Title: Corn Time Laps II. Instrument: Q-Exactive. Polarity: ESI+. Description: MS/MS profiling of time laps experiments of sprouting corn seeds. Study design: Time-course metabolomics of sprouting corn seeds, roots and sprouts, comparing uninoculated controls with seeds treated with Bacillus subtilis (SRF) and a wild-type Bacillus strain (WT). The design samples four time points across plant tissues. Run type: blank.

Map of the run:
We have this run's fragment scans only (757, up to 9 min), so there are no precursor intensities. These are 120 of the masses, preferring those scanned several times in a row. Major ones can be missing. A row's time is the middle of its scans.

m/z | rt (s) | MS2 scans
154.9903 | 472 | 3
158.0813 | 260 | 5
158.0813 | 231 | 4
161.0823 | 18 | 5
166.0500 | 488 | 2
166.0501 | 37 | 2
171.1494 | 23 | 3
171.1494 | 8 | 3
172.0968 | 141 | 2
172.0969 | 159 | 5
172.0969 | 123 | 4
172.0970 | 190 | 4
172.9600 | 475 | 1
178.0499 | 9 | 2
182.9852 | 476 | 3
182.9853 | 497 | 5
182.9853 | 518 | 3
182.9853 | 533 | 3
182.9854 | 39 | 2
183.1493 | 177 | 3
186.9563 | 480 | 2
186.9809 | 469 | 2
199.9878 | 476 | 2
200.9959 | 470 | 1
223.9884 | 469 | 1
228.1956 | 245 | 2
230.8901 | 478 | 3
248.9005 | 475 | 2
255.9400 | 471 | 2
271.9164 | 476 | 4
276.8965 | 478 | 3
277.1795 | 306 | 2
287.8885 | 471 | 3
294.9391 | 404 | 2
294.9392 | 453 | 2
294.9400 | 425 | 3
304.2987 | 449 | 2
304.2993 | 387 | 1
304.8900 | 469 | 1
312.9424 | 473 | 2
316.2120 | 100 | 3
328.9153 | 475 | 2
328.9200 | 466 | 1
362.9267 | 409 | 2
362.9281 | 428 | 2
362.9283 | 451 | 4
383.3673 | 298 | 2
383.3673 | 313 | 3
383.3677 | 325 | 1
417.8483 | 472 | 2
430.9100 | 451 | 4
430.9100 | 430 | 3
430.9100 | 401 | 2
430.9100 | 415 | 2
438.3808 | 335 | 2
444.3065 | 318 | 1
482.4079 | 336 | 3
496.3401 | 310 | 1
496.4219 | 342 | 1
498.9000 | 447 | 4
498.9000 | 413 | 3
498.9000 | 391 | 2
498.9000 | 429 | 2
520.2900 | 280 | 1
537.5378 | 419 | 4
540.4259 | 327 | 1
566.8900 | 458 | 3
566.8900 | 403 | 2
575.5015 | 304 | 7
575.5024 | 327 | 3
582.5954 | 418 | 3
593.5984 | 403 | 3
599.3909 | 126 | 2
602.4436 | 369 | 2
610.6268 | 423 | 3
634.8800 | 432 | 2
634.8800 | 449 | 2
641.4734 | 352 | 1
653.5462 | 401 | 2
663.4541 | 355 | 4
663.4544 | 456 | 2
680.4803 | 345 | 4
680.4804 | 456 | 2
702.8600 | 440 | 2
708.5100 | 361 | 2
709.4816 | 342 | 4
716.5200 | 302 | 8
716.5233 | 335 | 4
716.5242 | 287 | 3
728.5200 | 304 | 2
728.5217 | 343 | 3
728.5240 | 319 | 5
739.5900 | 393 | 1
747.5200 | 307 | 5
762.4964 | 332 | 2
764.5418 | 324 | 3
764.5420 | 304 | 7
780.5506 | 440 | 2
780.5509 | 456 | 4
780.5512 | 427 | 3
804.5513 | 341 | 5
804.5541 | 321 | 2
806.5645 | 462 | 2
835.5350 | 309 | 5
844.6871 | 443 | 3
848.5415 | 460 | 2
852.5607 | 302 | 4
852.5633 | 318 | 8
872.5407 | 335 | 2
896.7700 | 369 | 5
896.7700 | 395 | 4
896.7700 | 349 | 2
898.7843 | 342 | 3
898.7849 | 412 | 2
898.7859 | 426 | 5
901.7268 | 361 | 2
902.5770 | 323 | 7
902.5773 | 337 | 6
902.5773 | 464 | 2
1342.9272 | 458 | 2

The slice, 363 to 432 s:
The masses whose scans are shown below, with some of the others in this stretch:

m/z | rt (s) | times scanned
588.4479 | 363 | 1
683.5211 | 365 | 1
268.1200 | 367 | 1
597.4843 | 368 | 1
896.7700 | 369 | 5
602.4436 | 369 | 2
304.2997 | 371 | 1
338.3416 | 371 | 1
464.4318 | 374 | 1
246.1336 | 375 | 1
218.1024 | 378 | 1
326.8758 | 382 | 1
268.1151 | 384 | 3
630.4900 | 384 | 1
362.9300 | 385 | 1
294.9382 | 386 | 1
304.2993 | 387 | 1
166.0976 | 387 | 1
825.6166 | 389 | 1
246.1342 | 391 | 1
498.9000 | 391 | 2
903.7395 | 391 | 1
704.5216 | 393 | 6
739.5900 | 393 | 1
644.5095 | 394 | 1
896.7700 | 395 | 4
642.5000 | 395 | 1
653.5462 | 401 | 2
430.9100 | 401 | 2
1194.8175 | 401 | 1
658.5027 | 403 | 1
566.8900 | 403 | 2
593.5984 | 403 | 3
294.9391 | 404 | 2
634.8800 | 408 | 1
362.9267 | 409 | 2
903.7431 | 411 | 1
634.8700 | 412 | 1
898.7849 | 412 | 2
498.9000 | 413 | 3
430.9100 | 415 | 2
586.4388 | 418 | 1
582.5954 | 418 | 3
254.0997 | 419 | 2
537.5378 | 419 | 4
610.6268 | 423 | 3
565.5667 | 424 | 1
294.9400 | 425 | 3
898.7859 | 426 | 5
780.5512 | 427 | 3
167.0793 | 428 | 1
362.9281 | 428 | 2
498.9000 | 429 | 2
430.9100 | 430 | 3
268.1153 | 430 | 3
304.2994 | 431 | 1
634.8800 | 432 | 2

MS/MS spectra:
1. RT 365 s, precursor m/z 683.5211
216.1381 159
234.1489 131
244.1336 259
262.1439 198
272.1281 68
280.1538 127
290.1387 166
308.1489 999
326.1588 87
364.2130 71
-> Tentative composition C38H71N2O8+.
Assigned peaks:
  m/z 216.1381 C14H18NO+
  m/z 234.1489 C14H20NO2+
  m/z 244.1336 C15H18NO2+
  m/z 262.1439 C15H20NO3+
  m/z 272.1281 C16H18NO3+
  m/z 280.1538 C15H22NO4+
  m/z 290.1387 C16H20NO4+
  m/z 308.1489 C16H22NO5+
  m/z 326.1588 C16H24NO6+
  m/z 364.2130 C20H30NO5+

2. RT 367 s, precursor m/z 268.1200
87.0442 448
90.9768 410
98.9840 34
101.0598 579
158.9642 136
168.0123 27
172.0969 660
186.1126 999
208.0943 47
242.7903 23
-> Low-mass fragments fit 172.0969 C8H14NO3+, 101.0598 C5H9O2+, 87.0442 C4H7O2+.

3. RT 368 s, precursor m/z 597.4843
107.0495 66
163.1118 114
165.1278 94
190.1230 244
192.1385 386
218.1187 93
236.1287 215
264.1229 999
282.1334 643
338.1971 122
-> Tentative composition C34H65N2O6+. Another ion of the same compound would help confirm this.
Assigned peaks:
  m/z 107.0495 C7H7O+
  m/z 163.1118 C11H15O+
  m/z 165.1278 C11H17O+
  m/z 190.1230 C12H16NO+
  m/z 192.1385 C12H18NO+
  m/z 218.1187 C13H16NO2+
  m/z 236.1287 C13H18NO3+
  m/z 264.1229 C14H18NO4+
  m/z 282.1334 C14H20NO5+

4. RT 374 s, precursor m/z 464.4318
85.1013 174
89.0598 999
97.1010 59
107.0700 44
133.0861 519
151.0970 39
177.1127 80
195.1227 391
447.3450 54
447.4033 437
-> [M+NH4]+ of C26H54O5; a weak lead is 2-[2-[2-(2-octadecoxyethoxy)ethoxy]ethoxy]ethanol, CCCCCCCCCCCCCCCCCCOCCOCCOCCOCCO or something close to it. Likely class: Organooxygen compounds.
Assigned peaks:
  m/z 85.1013 C6H13+
  m/z 97.1010 C7H13+
  m/z 107.0700 C4H11O3+
  m/z 195.1227 C8H19O5+
  m/z 447.4033 C26H55O5+

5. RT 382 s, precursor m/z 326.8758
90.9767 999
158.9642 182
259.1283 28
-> Likely salt cluster ion: C2H6O6Cl2Na4K+.

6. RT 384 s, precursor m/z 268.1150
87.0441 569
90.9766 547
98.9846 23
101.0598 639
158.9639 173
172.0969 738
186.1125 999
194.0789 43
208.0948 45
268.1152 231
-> Tentative composition C11H19NNaO5+. Another ion of the same compound would help confirm this.
Assigned peaks:
  m/z 87.0441 C4H7O2+
  m/z 101.0598 C5H9O2+
  m/z 172.0969 C8H14NO3+
  m/z 186.1125 C9H16NO3+
  m/z 194.0789 C8H13NNaO3+
  m/z 208.0948 C9H15NNaO3+
  m/z 268.1152 C11H19NNaO5+ (precursor)

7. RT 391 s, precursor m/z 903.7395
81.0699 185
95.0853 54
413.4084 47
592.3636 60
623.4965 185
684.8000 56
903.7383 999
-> The ion is C57H100NaO6+. This scan alone may not settle the call.

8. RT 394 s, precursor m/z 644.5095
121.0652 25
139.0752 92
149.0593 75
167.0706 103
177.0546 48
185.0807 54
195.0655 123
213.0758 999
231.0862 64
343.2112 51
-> C36H70NO8+; most likely C36H66O8 as [M+NH4]+. No structure assigned.
Assigned peaks:
  m/z 139.0752 C8H11O2+
  m/z 149.0593 C9H9O2+
  m/z 167.0706 C9H11O3+
  m/z 177.0546 C10H9O3+
  m/z 185.0807 C9H13O4+
  m/z 195.0655 C10H11O4+
  m/z 213.0758 C10H13O5+
  m/z 231.0862 C10H15O6+
  m/z 343.2112 C18H31O6+

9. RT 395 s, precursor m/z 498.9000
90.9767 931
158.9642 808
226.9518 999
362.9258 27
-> Likely salt cluster ion.

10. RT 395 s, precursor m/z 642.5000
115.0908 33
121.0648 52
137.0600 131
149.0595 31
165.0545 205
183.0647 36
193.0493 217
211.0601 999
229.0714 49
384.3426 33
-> Low-mass fragments fit 137.0600 C8H9O2+, 121.0648 C8H9O+.

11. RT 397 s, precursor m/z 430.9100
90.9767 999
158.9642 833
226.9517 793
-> Likely salt cluster ion.

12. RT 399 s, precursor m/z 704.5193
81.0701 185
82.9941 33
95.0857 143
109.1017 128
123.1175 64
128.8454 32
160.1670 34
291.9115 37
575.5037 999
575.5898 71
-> [M+NH4]+ of C38H71O8P; a weak lead is CCCCCC=CCC=CCCCCCCCC(=O)OC(COC(=O)CCCCCCCCCCCCCCC)COP(=O)(O)OC or something close to it.
Assigned peaks:
  m/z 81.0701 C6H9+
  m/z 95.0857 C7H11+
  m/z 109.1017 C8H13+
  m/z 123.1175 C9H15+
  m/z 575.5037 C37H67O4+

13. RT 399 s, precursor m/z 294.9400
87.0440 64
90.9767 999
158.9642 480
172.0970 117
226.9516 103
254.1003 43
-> Likely salt cluster ion.

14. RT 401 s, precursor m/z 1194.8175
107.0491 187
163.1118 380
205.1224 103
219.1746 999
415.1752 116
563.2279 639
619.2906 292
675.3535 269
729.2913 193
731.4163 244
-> Likely Antioxidant 1010, CC(C)(C)c1cc(CCC(=O)OCC(COC(=O)CCc2cc(C(C)(C)C)c(O)c(C(C)(C)C)c2)(COC(=O)CCc2cc(C(C)(C)C)c(O)c(C(C)(C)C)c2)COC(=O)CCc2cc(C(C)(C)C)c(O)c(C(C)(C)C)c2)cc(C(C)(C)C)c1O (C73H108O12, [M+NH4]+).
Assigned peaks:
  m/z 107.0491 C7H7O+ hydroxybenzyl
  m/z 163.1118 C11H15O+
  m/z 205.1224 C13H17O2+
  m/z 219.1746 C15H23O+ from *Cc1cc(C(C)(C)C)c(O)c(C(C)(C)C)c1
  m/z 415.1752 C23H27O7+
  m/z 675.3535 C40H51O9+
  m/z 729.2913 C41H45O12+
  m/z 731.4163 C44H59O9+
Candidates for C73H108O12 [M+NH4]+, with the chance of each:
  Antioxidant 1010, CC(C)(C)c1cc(CCC(=O)OCC(COC(=O)CCc2cc(C(C)(C)C)c(O)c(C(C)(C)C)c2)(COC(=O)CCc2cc(C(C)(C)C)c(O)c(C(C)(C)C)c2)COC(=O)CCc2cc(C(C)(C)C)c(O)c(C(C)(C)C)c2)cc(C(C)(C)C)c1O 85%
  none of these 15%

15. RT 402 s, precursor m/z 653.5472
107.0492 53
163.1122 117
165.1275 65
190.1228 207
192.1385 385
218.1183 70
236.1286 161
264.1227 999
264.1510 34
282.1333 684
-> Ranked ion formulas (unconfirmed): C38H73N2O6+, score 0.57. If C38H73N2O6+: assigned ions: 282.1333 C14H20NO5+, 264.1227 C14H18NO4+, 236.1286 C13H18NO3+, 218.1183 C13H16NO2+, 192.1385 C12H18NO+, 190.1228 C12H16NO+, 165.1275 C11H17O+, 163.1122 C11H15O+, 107.0492 C7H7O+.

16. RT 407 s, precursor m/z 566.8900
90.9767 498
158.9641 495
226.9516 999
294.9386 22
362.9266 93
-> Likely salt cluster ion.

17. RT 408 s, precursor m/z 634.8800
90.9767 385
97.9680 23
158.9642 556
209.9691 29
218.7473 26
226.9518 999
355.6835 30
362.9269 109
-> Likely salt cluster ion.

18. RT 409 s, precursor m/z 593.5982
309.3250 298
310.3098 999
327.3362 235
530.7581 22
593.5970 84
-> Likely CCCCCCCCCCCCCCCCCC(=O)NCCNC(=O)CCCCCCCCCCCCCCCCC or a close isomer (C38H76N2O2, [M+H]+).
Assigned peaks:
  m/z 310.3098 C20H40NO+
  m/z 327.3362 C20H43N2O+
  m/z 593.5970 C38H77N2O2+ (precursor)

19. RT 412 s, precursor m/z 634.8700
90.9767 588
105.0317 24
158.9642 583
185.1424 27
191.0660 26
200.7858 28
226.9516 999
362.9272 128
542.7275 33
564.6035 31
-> Likely inorganic or metal-containing ion.

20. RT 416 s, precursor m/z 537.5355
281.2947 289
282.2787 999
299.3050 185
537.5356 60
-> Likely N-[2-(hexadecanoylamino)ethyl]hexadecanamide, CCCCCCCCCCCCCCCC(=O)NCCNC(=O)CCCCCCCCCCCCCCC or a close isomer (C34H68N2O2, [M+H]+).
Assigned peaks:
  m/z 281.2947 C18H37N2+
  m/z 282.2787 C18H36NO+
  m/z 299.3050 C18H39N2O+
  m/z 537.5356 C34H69N2O2+ (precursor)

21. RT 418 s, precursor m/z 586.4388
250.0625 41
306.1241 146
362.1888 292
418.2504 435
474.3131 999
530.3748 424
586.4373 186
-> C36H61NO3P+; most likely C36H60NO3P as [M+H]+. No structure assigned.
Assigned peaks:
  m/z 250.0625 C12H13NO3P+
  m/z 362.1888 C20H29NO3P+
  m/z 418.2504 C24H37NO3P+
  m/z 474.3131 C28H45NO3P+
  m/z 530.3748 C32H53NO3P+
  m/z 586.4373 C36H61NO3P+ (precursor)
Candidates for C36H60NO3P [M+H]+, with the chance of each:
  CCCCN(CCCC)P(=O)(Oc1ccc(C(C)(C)C)cc1C(C)(C)C)Oc1ccc(C(C)(C)C)cc1C(C)(C)C (in silico) 11%
  CC(C)(C)c1cc(C(C)(C)C)c(OP(N)(=O)Oc2c(C(C)(C)C)cc(C(C)(C)C)cc2C(C)(C)C)c(C(C)(C)C)c1 (in silico) 3%
  none of these 86%

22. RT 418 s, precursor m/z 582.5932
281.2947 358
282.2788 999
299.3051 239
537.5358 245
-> [M+NH4]+ of C36H72N2O2; a weak lead is N-[2-(hexadecanoylamino)ethyl]octadecanamide, CCCCCCCCCCCCCCCCCC(=O)NCCNC(=O)CCCCCCCCCCCCCCC or something close to it.
Assigned peaks:
  m/z 281.2947 C18H37N2+
  m/z 282.2788 C18H36NO+
  m/z 299.3051 C18H39N2O+
  m/z 537.5358 C34H69N2O2+

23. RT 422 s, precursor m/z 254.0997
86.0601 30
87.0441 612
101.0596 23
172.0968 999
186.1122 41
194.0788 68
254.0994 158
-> Tentatively 2-[acetyl(2-acetyloxyethyl)amino]ethyl acetate, CC(=O)OCCN(CCOC(C)=O)C(C)=O (C10H17NO5, [M+Na]+).
Assigned peaks:
  m/z 87.0441 C4H7O2+
  m/z 172.0968 C8H14NO3+
  m/z 186.1122 C9H16NO3+
  m/z 194.0788 C8H13NNaO3+
  m/z 254.0994 C10H17NNaO5+ (precursor)
Candidates for C10H17NO5 [M+Na]+, with the chance of each:
  2-[acetyl(2-acetyloxyethyl)amino]ethyl acetate, CC(=O)OCCN(CCOC(C)=O)C(C)=O 65%
  none of these 35%

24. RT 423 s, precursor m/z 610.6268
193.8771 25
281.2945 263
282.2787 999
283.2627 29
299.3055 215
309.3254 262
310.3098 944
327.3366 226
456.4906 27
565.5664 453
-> Ranked ion formulas (unconfirmed): C38H80N3O2+, score 0.09.

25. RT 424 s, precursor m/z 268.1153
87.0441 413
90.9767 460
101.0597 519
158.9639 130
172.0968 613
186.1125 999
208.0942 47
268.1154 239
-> C11H19NNaO5+; most likely C11H19NO5 as [M+Na]+. No structure assigned. Another ion of the same compound would help confirm this.
Assigned peaks:
  m/z 87.0441 C4H7O2+
  m/z 101.0597 C5H9O2+
  m/z 172.0968 C8H14NO3+
  m/z 186.1125 C9H16NO3+
  m/z 208.0942 C9H15NNaO3+
  m/z 268.1154 C11H19NNaO5+ (precursor)

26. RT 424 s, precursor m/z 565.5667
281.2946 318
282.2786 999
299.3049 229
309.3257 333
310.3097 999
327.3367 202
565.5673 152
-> Likely N-[2-(hexadecanoylamino)ethyl]octadecanamide, CCCCCCCCCCCCCCCCCC(=O)NCCNC(=O)CCCCCCCCCCCCCCC or a close isomer (C36H72N2O2, [M+H]+).
Assigned peaks:
  m/z 281.2946 C18H37N2+
  m/z 282.2786 C18H36NO+
  m/z 299.3049 C18H39N2O+
  m/z 309.3257 C20H41N2+
  m/z 310.3097 C20H40NO+
  m/z 327.3367 C20H43N2O+
  m/z 565.5673 C36H73N2O2+ (precursor)

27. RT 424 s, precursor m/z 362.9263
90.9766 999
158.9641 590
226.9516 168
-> Likely salt cluster ion.

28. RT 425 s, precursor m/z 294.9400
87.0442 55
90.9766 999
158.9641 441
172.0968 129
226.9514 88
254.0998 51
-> Likely salt cluster ion.

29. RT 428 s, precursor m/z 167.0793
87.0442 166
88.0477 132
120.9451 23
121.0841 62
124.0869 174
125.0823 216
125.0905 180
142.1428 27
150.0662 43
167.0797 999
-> Low-mass fragments fit 125.0823 C5H9N4+, 87.0442 C4H7O2+.

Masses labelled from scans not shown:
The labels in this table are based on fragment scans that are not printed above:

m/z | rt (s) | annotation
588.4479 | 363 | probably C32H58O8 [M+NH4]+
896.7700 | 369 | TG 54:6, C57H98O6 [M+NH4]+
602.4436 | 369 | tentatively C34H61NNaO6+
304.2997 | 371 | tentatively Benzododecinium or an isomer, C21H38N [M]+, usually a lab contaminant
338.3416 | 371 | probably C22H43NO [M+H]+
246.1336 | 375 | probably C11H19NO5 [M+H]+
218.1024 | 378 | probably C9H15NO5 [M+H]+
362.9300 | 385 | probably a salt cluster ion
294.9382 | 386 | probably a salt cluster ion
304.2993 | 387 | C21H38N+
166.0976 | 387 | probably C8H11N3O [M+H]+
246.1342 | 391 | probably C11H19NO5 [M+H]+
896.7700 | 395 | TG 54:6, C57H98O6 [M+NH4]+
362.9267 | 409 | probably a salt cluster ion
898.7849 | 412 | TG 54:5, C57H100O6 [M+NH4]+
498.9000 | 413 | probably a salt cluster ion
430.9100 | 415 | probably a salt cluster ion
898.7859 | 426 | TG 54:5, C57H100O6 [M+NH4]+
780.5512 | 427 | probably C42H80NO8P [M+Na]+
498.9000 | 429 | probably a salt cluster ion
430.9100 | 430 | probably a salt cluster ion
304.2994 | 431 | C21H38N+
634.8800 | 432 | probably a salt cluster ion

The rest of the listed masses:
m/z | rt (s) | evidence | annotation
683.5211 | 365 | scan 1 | tentatively C38H71N2O8+
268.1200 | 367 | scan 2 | unknown
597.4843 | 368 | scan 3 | tentatively C34H65N2O6+
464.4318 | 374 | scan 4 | tentatively 2-[2-[2-(2-octadecoxyethoxy)ethoxy]ethoxy]ethanol or an isomer, C26H54O5 [M+NH4]+, usually a lab contaminant
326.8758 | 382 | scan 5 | probably a salt cluster ion
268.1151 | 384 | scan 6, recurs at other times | tentatively C11H19NNaO5+ (perhaps background, or a peak's tail)
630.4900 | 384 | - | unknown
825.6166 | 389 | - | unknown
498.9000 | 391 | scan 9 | probably a salt cluster ion
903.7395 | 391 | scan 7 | probably C57H100NaO6+
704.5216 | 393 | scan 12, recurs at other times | tentatively CCCCCC=CCC=CCCCCCCCC(=O)OC(COC(=O)CCCCCCCCCCCCCCC)COP(=O)(O)OC or an isomer, C38H71O8P [M+NH4]+ (perhaps background, or a peak's tail)
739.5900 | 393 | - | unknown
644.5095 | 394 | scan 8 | probably C36H66O8 [M+NH4]+
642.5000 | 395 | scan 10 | unknown
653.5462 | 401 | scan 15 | unknown
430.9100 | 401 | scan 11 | probably a salt cluster ion
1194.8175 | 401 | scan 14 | likely Antioxidant 1010, C73H108O12 [M+NH4]+, usually a lab contaminant
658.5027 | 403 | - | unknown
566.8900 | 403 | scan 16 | probably a salt cluster ion
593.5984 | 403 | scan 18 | likely CCCCCCCCCCCCCCCCCC(=O)NCCNC(=O)CCCCCCCCCCCCCCCCC or an isomer, C38H76N2O2 [M+H]+, usually a lab contaminant
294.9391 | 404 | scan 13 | probably a salt cluster ion
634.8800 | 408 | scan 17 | probably a salt cluster ion
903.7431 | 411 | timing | probably [M+Na]+ of the molecule that gives 898.7849 (TG 54:5)
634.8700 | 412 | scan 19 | probably an inorganic or metal-containing ion
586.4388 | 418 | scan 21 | probably C36H60NO3P [M+H]+
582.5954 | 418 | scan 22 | tentatively N-[2-(hexadecanoylamino)ethyl]octadecanamide or an isomer, C36H72N2O2 [M+NH4]+, usually a lab contaminant
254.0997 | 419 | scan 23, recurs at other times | tentatively 2-[acetyl(2-acetyloxyethyl)amino]ethyl acetate, C10H17NO5 [M+Na]+, usually a lab contaminant (perhaps background, or a peak's tail)
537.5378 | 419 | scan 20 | likely N-[2-(hexadecanoylamino)ethyl]hexadecanamide or an isomer, C34H68N2O2 [M+H]+, usually a lab contaminant
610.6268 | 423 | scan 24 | unknown
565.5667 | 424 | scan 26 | likely N-[2-(hexadecanoylamino)ethyl]octadecanamide or an isomer, C36H72N2O2 [M+H]+, usually a lab contaminant
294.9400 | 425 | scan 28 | probably a salt cluster ion
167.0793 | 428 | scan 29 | unknown
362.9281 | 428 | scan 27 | probably a salt cluster ion
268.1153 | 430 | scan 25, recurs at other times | probably C11H19NO5 [M+Na]+ (perhaps background, or a peak's tail)

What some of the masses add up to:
- At 412 s, 2 masses probably come from one molecule, TG 54:5 (C57H100O6): 898.7849 [M+NH4]+ and 903.7431 [M+Na]+.